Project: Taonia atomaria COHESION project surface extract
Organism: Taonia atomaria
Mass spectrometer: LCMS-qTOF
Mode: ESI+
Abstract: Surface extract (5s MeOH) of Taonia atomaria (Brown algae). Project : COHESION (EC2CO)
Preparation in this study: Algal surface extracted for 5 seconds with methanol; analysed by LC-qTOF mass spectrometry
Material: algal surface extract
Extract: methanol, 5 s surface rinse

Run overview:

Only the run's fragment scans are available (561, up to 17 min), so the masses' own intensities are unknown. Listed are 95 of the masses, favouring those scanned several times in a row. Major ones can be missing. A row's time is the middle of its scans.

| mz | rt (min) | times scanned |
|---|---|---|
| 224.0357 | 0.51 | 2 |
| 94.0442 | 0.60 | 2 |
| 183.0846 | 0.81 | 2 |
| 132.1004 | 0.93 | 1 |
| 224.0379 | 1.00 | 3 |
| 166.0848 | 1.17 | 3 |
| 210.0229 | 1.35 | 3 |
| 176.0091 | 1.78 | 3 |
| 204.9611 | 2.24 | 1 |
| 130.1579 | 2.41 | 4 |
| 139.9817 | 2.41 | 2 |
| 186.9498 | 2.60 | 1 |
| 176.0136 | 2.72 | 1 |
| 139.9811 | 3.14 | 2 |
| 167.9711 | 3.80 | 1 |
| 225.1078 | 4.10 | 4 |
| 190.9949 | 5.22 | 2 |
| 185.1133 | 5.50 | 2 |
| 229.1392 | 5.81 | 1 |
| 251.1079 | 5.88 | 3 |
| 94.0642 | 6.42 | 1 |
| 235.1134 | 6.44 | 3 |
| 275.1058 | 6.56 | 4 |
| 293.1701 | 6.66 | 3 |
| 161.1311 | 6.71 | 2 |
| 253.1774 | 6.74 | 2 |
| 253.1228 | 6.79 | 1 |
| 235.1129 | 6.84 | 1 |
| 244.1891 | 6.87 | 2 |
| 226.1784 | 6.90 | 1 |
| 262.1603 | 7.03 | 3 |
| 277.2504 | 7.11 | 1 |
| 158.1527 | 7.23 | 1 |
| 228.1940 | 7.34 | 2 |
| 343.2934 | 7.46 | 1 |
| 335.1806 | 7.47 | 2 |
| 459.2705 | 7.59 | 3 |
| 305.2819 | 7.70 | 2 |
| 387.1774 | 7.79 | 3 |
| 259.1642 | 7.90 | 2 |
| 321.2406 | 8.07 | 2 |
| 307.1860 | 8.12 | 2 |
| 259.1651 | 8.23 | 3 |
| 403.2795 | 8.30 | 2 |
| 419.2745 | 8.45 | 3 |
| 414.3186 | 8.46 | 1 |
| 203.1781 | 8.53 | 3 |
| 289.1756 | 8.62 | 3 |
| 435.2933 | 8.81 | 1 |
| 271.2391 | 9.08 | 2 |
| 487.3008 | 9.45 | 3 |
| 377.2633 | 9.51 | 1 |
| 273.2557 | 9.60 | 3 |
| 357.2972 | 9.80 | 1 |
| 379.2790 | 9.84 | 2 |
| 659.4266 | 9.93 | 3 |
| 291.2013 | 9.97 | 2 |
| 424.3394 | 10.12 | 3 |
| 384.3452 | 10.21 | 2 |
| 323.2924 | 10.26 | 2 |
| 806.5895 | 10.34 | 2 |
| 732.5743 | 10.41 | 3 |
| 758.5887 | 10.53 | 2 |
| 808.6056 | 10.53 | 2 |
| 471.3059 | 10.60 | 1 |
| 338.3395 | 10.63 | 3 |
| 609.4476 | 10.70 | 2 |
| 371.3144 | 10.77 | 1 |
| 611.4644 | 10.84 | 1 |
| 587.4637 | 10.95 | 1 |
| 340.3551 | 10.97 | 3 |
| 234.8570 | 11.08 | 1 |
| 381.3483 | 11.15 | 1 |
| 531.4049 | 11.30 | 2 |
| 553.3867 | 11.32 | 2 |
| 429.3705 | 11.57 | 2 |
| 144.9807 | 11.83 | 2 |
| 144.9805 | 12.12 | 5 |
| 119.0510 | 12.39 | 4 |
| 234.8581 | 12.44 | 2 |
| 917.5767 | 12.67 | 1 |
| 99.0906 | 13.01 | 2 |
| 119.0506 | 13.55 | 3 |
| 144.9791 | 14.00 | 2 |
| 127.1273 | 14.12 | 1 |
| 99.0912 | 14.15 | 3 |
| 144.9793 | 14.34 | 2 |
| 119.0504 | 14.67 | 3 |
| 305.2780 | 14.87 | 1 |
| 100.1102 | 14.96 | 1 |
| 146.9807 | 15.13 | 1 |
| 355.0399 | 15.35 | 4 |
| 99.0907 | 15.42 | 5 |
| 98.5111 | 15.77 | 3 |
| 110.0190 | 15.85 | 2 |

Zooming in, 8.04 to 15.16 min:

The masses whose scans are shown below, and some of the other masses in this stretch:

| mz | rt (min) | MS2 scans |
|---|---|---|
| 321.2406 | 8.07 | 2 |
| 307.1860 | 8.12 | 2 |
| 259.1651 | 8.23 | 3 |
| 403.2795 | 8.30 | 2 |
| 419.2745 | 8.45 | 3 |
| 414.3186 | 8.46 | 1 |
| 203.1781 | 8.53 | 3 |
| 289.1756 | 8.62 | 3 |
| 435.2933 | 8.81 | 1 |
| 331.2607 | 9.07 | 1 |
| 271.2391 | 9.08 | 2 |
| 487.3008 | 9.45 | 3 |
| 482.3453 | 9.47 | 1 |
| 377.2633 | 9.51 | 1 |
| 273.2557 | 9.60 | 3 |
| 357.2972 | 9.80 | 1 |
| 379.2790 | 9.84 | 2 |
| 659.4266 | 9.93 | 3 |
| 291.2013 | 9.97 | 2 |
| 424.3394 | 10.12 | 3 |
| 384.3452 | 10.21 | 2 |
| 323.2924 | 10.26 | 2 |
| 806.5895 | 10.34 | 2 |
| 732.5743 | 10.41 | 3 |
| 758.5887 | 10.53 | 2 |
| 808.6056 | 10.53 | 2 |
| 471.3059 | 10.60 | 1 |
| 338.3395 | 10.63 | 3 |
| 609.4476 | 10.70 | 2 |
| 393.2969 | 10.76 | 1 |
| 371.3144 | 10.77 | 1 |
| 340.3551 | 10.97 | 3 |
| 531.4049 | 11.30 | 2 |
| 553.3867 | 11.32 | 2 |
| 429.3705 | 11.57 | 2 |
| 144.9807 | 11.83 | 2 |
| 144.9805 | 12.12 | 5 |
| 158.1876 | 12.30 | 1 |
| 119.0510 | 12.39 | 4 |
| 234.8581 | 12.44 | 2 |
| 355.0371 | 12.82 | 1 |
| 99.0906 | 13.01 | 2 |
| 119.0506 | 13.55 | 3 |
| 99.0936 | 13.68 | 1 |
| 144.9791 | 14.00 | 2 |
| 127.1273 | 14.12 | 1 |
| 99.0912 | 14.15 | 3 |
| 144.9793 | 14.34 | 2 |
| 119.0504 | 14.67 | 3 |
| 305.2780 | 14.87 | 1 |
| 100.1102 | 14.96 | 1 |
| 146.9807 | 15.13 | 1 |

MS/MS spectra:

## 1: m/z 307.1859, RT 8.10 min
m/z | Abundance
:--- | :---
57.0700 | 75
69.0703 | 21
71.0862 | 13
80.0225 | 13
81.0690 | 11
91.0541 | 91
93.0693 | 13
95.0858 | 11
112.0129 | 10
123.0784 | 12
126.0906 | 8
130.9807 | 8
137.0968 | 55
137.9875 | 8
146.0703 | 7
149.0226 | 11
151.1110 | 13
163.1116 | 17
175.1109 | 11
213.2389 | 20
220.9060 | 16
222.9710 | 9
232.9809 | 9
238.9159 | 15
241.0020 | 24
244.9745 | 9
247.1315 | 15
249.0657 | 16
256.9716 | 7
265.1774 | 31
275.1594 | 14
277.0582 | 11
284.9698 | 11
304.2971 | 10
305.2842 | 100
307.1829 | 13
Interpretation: Best ion formula, uncertain: C16H28NaO4+.
Annotated peaks:
  265.1774: C14H26NaO3+ (C2H2O lost)
  247.1315: C13H20NaO3+ (C3H8O lost)
  163.1116: C11H15O+
  151.1110: C10H15O+ (C6H13NaO3 lost)
  137.0968: C9H13O+ (C7H15NaO3 lost)
  123.0784: C6H12NaO+ (C10H16O3 lost)
  95.0858: C7H11+
  93.0693: C7H9+
  91.0541: C7H7+
  81.0690: C6H9+
  71.0862: C5H11+
  69.0703: C5H9+
  57.0700: C4H9+

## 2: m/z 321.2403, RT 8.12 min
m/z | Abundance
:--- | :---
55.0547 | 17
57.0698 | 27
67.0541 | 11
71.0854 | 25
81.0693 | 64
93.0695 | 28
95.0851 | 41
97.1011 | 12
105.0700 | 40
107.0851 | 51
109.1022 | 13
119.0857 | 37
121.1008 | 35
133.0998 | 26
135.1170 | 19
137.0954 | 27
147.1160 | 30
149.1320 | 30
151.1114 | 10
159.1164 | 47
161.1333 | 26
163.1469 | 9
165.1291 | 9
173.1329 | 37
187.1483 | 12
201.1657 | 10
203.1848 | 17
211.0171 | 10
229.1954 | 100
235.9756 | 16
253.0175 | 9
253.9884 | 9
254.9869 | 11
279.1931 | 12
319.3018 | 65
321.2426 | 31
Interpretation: Composition C20H33O3+; not identified further.
Annotated peaks:
  321.2426: precursor
  229.1954: C17H25+ (C3H8O3 lost)
  187.1483: C14H19+ (C6H14O3 lost)
  173.1329: C13H17+ (C7H16O3 lost)
  161.1333: C12H17+ (C8H16O3 lost)
  159.1164: C12H15+ (C8H18O3 lost)
  151.1114: C10H15O+ (C10H18O2 lost)
  149.1320: C11H17+ (C9H16O3 lost)
  147.1160: C11H15+ (C9H18O3 lost)
  137.0954: C9H13O+ (C11H20O2 lost)
  135.1170: C10H15+ (C10H18O3 lost)
  121.1008: C9H13+
  119.0857: C9H11+
  109.1022: C8H13+
  107.0851: C8H11+
  105.0700: C8H9+
  97.1011: C7H13+
  95.0851: C7H11+
  93.0695: C7H9+
  81.0693: C6H9+
  71.0854: C5H11+
  67.0541: C5H7+
  57.0698: C4H9+
  55.0547: C4H7+

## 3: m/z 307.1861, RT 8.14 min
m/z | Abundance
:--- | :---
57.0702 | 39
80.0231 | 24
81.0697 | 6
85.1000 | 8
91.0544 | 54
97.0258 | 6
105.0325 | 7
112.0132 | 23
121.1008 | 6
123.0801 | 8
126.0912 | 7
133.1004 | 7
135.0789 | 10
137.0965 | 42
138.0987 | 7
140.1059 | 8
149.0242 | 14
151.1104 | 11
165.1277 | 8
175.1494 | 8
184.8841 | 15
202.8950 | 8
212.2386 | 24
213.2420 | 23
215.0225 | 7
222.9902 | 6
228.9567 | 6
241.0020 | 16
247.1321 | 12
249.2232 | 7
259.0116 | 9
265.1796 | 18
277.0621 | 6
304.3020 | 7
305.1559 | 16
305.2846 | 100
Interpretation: Best ion formula, uncertain: C16H28NaO4+.

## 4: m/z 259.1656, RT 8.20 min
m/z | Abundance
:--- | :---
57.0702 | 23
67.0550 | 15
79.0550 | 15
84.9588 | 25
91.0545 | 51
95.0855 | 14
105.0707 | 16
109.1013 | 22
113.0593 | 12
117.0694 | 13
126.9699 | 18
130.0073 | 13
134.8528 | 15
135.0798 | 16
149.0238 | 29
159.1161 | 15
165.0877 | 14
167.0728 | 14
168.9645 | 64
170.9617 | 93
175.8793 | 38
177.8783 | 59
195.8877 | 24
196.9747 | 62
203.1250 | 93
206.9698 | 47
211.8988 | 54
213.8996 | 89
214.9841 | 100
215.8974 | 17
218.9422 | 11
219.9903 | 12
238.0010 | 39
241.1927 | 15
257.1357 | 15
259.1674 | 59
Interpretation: By mass alone: 109.1013 C8H13+, 95.0855 C7H11+, 91.0545 C7H7+, 79.0550 C6H7+, 67.0550 C5H7+, 57.0702 C4H9+. No formula scored well. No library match.

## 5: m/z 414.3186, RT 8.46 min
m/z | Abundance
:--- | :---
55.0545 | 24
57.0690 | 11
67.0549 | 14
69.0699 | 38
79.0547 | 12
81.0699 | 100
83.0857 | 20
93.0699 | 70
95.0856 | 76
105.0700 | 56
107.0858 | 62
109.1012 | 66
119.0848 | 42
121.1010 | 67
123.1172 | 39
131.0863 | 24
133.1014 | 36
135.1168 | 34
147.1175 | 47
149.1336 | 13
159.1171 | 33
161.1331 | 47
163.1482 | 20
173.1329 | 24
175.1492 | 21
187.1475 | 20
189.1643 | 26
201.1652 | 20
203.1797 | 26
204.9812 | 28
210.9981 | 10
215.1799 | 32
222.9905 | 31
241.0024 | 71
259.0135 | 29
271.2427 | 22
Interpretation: C23H44NO5+; most likely C23H40O5 as [M+NH4]+. No structure assigned.
Annotated peaks:
  271.2427: C20H31+
  215.1799: C16H23+
  203.1797: C15H23+
  189.1643: C14H21+
  187.1475: C14H19+
  175.1492: C13H19+
  173.1329: C13H17+
  163.1482: C12H19+
  161.1331: C12H17+
  159.1171: C12H15+
  147.1175: C11H15+
  135.1168: C10H15+
  133.1014: C10H13+
  131.0863: C10H11+
  123.1172: C9H15+
  121.1010: C9H13+
  119.0848: C9H11+
  109.1012: C8H13+
  107.0858: C8H11+
  105.0700: C8H9+
  95.0856: C7H11+
  93.0699: C7H9+
  83.0857: C6H11+
  81.0699: C6H9+
  79.0547: C6H7+
  69.0699: C5H9+
  67.0549: C5H7+
  57.0690: C4H9+
  55.0545: C4H7+

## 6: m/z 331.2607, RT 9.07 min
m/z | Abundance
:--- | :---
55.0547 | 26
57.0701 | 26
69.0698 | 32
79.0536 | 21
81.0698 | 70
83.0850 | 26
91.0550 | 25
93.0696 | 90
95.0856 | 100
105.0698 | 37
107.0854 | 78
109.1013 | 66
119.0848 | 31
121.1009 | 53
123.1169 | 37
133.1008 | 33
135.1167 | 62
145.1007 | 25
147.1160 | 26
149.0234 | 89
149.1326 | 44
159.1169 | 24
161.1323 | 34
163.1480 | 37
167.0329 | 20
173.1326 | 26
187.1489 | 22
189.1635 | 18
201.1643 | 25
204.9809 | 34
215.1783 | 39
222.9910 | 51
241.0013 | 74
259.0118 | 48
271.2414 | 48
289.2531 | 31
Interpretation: Composition C22H35O2+; not identified further.
Annotated peaks:
  289.2531: C20H33O+ (C2H2O lost)
  271.2414: C20H31+ (C2H4O2 lost)
  215.1783: C16H23+ (C6H12O2 lost)
  201.1643: C15H21+ (C7H14O2 lost)
  189.1635: C14H21+ (C8H14O2 lost)
  187.1489: C14H19+ (C8H16O2 lost)
  173.1326: C13H17+ (C9H18O2 lost)
  163.1480: C12H19+ (C10H16O2 lost)
  161.1323: C12H17+ (C10H18O2 lost)
  159.1169: C12H15+ (C10H20O2 lost)
  149.1326: C11H17+ (C11H18O2 lost)
  147.1160: C11H15+ (C11H20O2 lost)
  145.1007: C11H13+ (C11H22O2 lost)
  135.1167: C10H15+ (C12H20O2 lost)
  133.1008: C10H13+ (C12H22O2 lost)
  123.1169: C9H15+
  121.1009: C9H13+
  119.0848: C9H11+
  109.1013: C8H13+
  107.0854: C8H11+
  105.0698: C8H9+
  95.0856: C7H11+
  93.0696: C7H9+
  91.0550: C7H7+
  83.0850: C6H11+
  81.0698: C6H9+
  79.0536: C6H7+
  69.0698: C5H9+
  57.0701: C4H9+
  55.0547: C4H7+

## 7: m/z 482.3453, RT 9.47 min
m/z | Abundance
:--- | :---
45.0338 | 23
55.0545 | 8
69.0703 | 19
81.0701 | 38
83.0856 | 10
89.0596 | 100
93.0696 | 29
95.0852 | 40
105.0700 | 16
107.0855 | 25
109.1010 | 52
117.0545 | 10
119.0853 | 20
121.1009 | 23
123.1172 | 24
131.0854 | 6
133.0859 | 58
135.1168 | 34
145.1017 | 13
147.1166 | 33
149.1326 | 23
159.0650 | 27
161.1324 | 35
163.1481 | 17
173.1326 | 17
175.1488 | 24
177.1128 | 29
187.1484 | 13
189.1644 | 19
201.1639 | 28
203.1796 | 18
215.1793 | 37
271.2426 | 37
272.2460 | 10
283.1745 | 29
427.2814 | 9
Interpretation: C27H48NO6+; most likely C27H44O6 as [M+NH4]+. No structure assigned.
Annotated peaks:
  271.2426: C20H31+
  215.1793: C16H23+
  203.1796: C15H23+
  201.1639: C15H21+
  189.1644: C14H21+
  187.1484: C14H19+
  175.1488: C13H19+
  173.1326: C13H17+
  163.1481: C12H19+
  161.1324: C12H17+
  159.0650: C7H11O4+
  149.1326: C11H17+
  147.1166: C11H15+
  145.1017: C11H13+
  135.1168: C10H15+
  131.0854: C10H11+
  123.1172: C9H15+
  121.1009: C9H13+
  119.0853: C9H11+
  117.0545: C5H9O3+
  109.1010: C8H13+
  107.0855: C8H11+
  105.0700: C8H9+
  95.0852: C7H11+
  93.0696: C7H9+
  83.0856: C6H11+
  81.0701: C6H9+
  69.0703: C5H9+
  55.0545: C4H7+
  45.0338: C2H5O+

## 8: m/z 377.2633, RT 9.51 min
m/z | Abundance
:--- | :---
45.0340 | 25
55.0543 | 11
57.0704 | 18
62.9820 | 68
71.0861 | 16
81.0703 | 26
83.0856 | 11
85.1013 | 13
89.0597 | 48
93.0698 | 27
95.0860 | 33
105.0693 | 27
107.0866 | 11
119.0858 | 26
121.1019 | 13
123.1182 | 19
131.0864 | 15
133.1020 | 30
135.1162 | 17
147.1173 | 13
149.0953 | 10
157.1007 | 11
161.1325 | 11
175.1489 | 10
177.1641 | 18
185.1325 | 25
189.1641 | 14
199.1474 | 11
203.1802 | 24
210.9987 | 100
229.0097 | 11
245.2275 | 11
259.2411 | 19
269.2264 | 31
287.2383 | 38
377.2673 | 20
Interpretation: By mass alone: 161.1325 C12H17+, 157.1007 C12H13+, 147.1173 C11H15+, 135.1162 C10H15+, 133.1020 C10H13+, 131.0864 C10H11+, 121.1019 C9H13+, 119.0858 C9H11+, 105.0693 C8H9+, 95.0860 C7H11+, 93.0698 C7H9+, 89.0597 C4H9O2+, 85.1013 C6H13+, 83.0856 C6H11+, 81.0703 C6H9+, 71.0861 C5H11+, 57.0704 C4H9+, 55.0543 C4H7+, 45.0340 C2H5O+. No formula scored well. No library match.

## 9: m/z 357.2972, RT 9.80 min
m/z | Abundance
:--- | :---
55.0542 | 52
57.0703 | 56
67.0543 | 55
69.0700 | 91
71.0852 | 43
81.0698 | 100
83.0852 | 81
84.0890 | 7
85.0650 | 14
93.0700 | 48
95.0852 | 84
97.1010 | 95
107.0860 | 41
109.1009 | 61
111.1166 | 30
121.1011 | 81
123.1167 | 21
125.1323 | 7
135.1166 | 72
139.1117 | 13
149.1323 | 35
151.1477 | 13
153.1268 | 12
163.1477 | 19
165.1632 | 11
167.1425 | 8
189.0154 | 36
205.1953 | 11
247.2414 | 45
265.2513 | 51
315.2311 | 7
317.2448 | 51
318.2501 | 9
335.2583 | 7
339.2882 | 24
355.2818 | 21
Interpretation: [M+H]+ of MG 18:1, C21H40O4.
Annotated peaks:
  339.2882: C21H39O3+ (H2O lost)
  265.2513: C18H33O+ (C3H8O3 lost)
  247.2414: C18H31+
  167.1425: C11H19O+ (C10H22O3 lost)
  165.1632: C12H21+ (C9H20O4 lost)
  163.1477: C12H19+
  153.1268: C10H17O+
  151.1477: C11H19+
  149.1323: C11H17+
  139.1117: C9H15O+
  135.1166: C10H15+
  125.1323: C9H17+
  123.1167: C9H15+
  121.1011: C9H13+
  111.1166: C8H15+
  109.1009: C8H13+
  107.0860: C8H11+
  97.1010: C7H13+
  95.0852: C7H11+
  93.0700: C7H9+
  85.0650: C5H9O+
  83.0852: C6H11+
  81.0698: C6H9+
  71.0852: C5H11+
  69.0700: C5H9+
  67.0543: C5H7+
  57.0703: C4H9+
  55.0542: C4H7+

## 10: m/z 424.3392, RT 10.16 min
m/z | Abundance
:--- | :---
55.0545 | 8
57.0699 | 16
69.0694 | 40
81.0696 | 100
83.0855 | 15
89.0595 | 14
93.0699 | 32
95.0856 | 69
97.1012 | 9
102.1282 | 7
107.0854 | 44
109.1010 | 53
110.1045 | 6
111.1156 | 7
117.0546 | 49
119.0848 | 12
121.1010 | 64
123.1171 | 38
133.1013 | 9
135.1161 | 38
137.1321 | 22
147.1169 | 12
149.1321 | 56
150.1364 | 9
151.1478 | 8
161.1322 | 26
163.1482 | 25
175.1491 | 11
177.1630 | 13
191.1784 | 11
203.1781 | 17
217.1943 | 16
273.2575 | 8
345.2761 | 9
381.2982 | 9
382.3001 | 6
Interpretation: C25H46NO4+; most likely C25H42O4 as [M+NH4]+. No structure assigned.
Annotated peaks:
  381.2982: C23H41O4+ (C2H5N lost)
  273.2575: C20H33+ (C5H13NO4 lost)
  217.1943: C16H25+
  191.1784: C14H23+
  177.1630: C13H21+
  175.1491: C13H19+
  163.1482: C12H19+
  161.1322: C12H17+
  151.1478: C11H19+
  149.1321: C11H17+
  147.1169: C11H15+
  137.1321: C10H17+
  135.1161: C10H15+
  133.1013: C10H13+
  123.1171: C9H15+
  121.1010: C9H13+
  119.0848: C9H11+
  117.0546: C5H9O3+
  109.1010: C8H13+
  107.0854: C8H11+
  97.1012: C7H13+
  95.0856: C7H11+
  93.0699: C7H9+
  83.0855: C6H11+
  81.0696: C6H9+
  69.0694: C5H9+
  57.0699: C4H9+
  55.0545: C4H7+

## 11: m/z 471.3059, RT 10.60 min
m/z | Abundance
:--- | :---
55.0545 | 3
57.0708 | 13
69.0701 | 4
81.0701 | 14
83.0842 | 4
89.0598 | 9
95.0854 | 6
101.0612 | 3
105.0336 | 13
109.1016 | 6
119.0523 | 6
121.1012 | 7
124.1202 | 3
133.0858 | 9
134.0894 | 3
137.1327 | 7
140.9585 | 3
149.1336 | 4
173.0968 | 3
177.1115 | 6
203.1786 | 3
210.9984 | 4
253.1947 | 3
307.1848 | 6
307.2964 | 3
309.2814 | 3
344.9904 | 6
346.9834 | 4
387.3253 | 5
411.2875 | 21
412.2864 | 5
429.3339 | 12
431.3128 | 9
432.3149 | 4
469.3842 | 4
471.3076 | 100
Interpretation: Losses from the precursor: C2H4O2 to 411.2875. By mass alone: 137.1327 C10H17+, 121.1012 C9H13+, 109.1016 C8H13+, 95.0854 C7H11+, 89.0598 C4H9O2+, 81.0701 C6H9+, 69.0701 C5H9+, 57.0708 C4H9+, 55.0545 C4H7+. No formula scored well. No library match.

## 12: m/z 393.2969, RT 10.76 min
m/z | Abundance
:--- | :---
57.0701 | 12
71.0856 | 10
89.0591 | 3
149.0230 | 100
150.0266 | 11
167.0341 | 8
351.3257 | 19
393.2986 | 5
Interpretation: Composition C22H42NaO4+; not identified further.

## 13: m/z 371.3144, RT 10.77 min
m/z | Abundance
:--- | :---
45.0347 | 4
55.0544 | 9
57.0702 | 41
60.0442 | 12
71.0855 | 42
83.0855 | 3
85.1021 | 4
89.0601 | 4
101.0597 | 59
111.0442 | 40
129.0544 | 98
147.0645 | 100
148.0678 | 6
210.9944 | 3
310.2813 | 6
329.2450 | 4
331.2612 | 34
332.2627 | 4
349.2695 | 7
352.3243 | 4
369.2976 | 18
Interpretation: [M+H]+ of C22H42O4, probably Di(2-ethylhexyl) adipate, CCCCC(CC)COC(=O)CCCCC(=O)OCC(CC)CCCC.
Annotated peaks:
  147.0645: C6H11O4+
  129.0544: C6H9O3+
  111.0442: C6H7O2+
  101.0597: C5H9O2+
  85.1021: C6H13+
  71.0855: C5H11+
  57.0702: C4H9+ (piece *CCCC)
  55.0544: C4H7+
Structure candidates for C22H42O4 [M+H]+, most likely first:
  0.86 Di(2-ethylhexyl) adipate, CCCCC(CC)COC(=O)CCCCC(=O)OCC(CC)CCCC
  0.14 none of these

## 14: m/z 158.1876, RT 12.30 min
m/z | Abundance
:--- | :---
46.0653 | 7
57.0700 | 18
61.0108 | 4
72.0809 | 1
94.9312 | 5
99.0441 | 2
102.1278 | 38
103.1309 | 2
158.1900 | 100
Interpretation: C10H24N+; most likely C10H23N as [M+H]+. No structure assigned.
Annotated peaks:
  158.1900: precursor
  102.1278: C6H16N+ (C4H8 lost)
  57.0700: C4H9+ (C6H15N lost)
  46.0653: C2H8N+ (C8H16 lost)
Structure candidates for C10H23N [M+H]+, most likely first:
  0.08 N-butyl-N-ethylbutan-1-amine, CCCCN(CC)CCCC
  0.06 N,N-dipropylbutan-1-amine, CCCCN(CCC)CCC
  0.86 none of these

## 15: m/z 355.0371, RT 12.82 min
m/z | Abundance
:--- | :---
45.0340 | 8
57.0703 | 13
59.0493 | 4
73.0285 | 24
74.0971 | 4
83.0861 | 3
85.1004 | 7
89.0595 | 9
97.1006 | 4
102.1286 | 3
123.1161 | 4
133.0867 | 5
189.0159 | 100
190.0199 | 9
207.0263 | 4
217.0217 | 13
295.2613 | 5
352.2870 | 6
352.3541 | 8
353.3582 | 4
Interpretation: By mass alone: 133.0867 C6H13O3+, 89.0595 C4H9O2+, 85.1004 C6H13+, 73.0285 C3H5O2+, 57.0703 C4H9+, 45.0340 C2H5O+. No formula scored well. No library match.

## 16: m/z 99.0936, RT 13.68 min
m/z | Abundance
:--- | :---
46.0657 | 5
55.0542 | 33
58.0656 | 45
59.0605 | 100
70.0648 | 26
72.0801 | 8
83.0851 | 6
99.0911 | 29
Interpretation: By mass alone: 59.0605 C2H7N2+, 58.0656 C3H8N+, 55.0542 C4H7+, 46.0657 C2H8N+. No formula scored well. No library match.

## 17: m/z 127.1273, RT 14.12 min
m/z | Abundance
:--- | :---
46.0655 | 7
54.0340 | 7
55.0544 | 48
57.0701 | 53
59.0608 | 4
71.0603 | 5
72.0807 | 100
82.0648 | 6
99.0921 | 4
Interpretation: No formula scored well. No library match.

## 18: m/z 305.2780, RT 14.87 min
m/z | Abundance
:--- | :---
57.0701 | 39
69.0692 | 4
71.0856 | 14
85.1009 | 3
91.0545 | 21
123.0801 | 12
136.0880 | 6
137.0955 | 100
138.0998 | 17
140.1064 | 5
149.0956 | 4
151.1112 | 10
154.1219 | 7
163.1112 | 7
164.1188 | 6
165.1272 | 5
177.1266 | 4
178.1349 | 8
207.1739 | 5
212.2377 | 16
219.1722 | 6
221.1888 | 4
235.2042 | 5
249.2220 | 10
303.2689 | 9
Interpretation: By mass alone: 91.0545 C7H7+, 71.0856 C5H11+, 57.0701 C4H9+. Ranked ion formulas (unconfirmed): C16H37N2O3+, score 0.39. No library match.

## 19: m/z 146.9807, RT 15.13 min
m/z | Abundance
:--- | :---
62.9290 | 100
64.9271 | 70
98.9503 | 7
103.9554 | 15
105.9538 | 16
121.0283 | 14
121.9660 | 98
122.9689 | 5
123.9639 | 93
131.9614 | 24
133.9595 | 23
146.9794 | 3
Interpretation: Reads as inorganic or metal-containing ion.

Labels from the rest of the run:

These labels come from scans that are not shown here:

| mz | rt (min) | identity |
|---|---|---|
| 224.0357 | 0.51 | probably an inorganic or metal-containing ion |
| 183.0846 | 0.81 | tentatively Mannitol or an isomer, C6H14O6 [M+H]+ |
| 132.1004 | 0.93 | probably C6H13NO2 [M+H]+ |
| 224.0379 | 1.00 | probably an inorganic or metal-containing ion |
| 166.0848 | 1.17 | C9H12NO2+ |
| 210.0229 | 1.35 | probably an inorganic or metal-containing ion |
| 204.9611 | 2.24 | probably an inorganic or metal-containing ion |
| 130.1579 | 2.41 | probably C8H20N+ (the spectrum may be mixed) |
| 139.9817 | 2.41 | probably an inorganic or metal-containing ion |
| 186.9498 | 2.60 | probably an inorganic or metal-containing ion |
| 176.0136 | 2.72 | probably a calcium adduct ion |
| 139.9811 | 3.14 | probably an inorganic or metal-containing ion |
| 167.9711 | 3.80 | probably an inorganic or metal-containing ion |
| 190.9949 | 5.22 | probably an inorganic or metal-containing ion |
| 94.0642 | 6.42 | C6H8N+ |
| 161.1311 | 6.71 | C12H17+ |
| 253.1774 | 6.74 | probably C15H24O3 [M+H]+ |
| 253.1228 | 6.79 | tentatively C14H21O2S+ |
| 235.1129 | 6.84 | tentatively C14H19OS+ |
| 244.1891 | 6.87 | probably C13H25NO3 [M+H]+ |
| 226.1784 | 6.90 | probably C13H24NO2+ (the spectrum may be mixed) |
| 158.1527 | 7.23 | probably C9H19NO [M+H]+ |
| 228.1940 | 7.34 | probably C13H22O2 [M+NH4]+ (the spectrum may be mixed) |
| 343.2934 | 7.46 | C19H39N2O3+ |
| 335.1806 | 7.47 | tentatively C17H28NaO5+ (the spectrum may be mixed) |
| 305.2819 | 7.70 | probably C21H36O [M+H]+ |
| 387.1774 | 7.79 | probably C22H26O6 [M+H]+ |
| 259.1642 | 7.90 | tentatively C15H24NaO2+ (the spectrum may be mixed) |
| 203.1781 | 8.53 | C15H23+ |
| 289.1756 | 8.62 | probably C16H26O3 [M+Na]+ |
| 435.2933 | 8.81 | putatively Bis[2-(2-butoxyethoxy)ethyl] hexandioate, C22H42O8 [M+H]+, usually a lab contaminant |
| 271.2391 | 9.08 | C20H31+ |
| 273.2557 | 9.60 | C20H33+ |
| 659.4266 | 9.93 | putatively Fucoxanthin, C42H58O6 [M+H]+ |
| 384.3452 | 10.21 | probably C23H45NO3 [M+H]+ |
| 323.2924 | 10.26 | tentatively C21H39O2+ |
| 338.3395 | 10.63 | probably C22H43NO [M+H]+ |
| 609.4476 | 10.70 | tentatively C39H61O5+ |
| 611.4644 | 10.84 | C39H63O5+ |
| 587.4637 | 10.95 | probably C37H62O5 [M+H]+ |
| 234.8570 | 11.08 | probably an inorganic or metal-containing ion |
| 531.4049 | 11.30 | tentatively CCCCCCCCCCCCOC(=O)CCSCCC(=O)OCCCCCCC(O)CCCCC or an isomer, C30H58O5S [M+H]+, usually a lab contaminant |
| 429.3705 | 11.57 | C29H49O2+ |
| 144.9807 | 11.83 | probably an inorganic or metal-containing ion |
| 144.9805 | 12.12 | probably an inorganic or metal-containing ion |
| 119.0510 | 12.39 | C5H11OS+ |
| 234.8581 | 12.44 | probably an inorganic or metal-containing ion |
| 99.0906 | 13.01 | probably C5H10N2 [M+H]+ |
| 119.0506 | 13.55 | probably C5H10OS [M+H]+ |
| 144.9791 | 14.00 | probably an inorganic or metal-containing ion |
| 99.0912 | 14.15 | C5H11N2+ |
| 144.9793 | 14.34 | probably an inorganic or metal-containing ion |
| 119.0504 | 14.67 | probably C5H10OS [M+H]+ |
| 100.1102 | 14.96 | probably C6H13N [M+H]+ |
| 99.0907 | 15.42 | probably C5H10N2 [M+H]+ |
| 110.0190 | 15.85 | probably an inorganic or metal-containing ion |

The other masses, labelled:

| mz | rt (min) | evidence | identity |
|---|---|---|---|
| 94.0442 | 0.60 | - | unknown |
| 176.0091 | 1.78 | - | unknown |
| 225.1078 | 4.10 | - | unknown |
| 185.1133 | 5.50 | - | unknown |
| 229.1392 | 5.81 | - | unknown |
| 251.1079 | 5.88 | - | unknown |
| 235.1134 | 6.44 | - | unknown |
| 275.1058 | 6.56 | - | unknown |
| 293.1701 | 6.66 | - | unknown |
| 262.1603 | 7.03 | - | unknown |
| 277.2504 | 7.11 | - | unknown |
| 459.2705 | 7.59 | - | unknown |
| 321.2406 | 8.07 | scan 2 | C20H33O3+ |
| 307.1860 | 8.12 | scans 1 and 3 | tentatively C16H28NaO4+ |
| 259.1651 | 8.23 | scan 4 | unknown |
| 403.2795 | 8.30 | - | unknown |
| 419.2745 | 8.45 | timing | probably [M+Na]+ of the molecule that gives 414.3186 (C23H40O5) |
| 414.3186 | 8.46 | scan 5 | probably C23H40O5 [M+NH4]+ |
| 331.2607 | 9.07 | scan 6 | C22H35O2+ |
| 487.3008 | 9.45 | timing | probably [M+Na]+ of the molecule that gives 482.3453 (C27H44O6) |
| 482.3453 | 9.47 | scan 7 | probably C27H44O6 [M+NH4]+ |
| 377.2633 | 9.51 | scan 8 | unknown |
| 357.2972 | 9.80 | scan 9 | MG 18:1, C21H40O4 [M+H]+ |
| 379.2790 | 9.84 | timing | probably [M+Na]+ of the molecule that gives 357.2972 (MG 18:1) |
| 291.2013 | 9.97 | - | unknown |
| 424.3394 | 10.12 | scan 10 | probably C25H42O4 [M+NH4]+ |
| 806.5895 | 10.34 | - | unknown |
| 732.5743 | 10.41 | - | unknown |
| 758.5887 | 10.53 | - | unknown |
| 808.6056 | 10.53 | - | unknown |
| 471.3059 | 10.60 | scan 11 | unknown |
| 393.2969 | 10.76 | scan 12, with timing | probably [M+Na]+ of the molecule that gives 371.3144 (likely Di(2-ethylhexyl) adipate), usually a lab contaminant |
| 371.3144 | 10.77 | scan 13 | likely Di(2-ethylhexyl) adipate, C22H42O4 [M+H]+, usually a lab contaminant |
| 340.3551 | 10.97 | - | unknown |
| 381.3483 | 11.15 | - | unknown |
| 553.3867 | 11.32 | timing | probably [M+Na]+ of the molecule that gives 531.4049 (tentatively CCCCCCCCCCCCOC(=O)CCSCCC(=O)OCCCCCCC(O)CCCCC or an isomer), usually a lab contaminant |
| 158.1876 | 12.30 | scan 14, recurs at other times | probably C10H23N [M+H]+ (perhaps background, or a peak's tail) |
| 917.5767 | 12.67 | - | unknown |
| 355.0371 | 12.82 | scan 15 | unknown |
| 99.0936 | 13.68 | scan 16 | unknown |
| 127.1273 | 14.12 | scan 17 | unknown |
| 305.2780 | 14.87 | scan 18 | unknown |
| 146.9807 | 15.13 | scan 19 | probably an inorganic or metal-containing ion |
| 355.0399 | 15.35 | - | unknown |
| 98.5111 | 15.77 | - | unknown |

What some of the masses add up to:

- At 8.46 min, 2 masses probably come from one molecule, C23H40O5: 414.3186 [M+NH4]+ and 419.2745 [M+Na]+.
- At 9.47 min, 2 masses probably come from one molecule, C27H44O6: 482.3453 [M+NH4]+ and 487.3008 [M+Na]+.
- At 9.80 min, 2 masses probably come from one molecule, MG 18:1 (C21H40O4): 357.2972 [M+H]+ and 379.2790 [M+Na]+.
- At 10.77 min, 2 masses probably come from one molecule, likely Di(2-ethylhexyl) adipate (C22H42O4), usually a lab contaminant: 371.3144 [M+H]+ and 393.2969 [M+Na]+.
- At 11.30 min, 2 masses probably come from one molecule, tentatively CCCCCCCCCCCCOC(=O)CCSCCC(=O)OCCCCCCC(O)CCCCC or an isomer (C30H58O5S), usually a lab contaminant: 531.4049 [M+H]+ and 553.3867 [M+Na]+.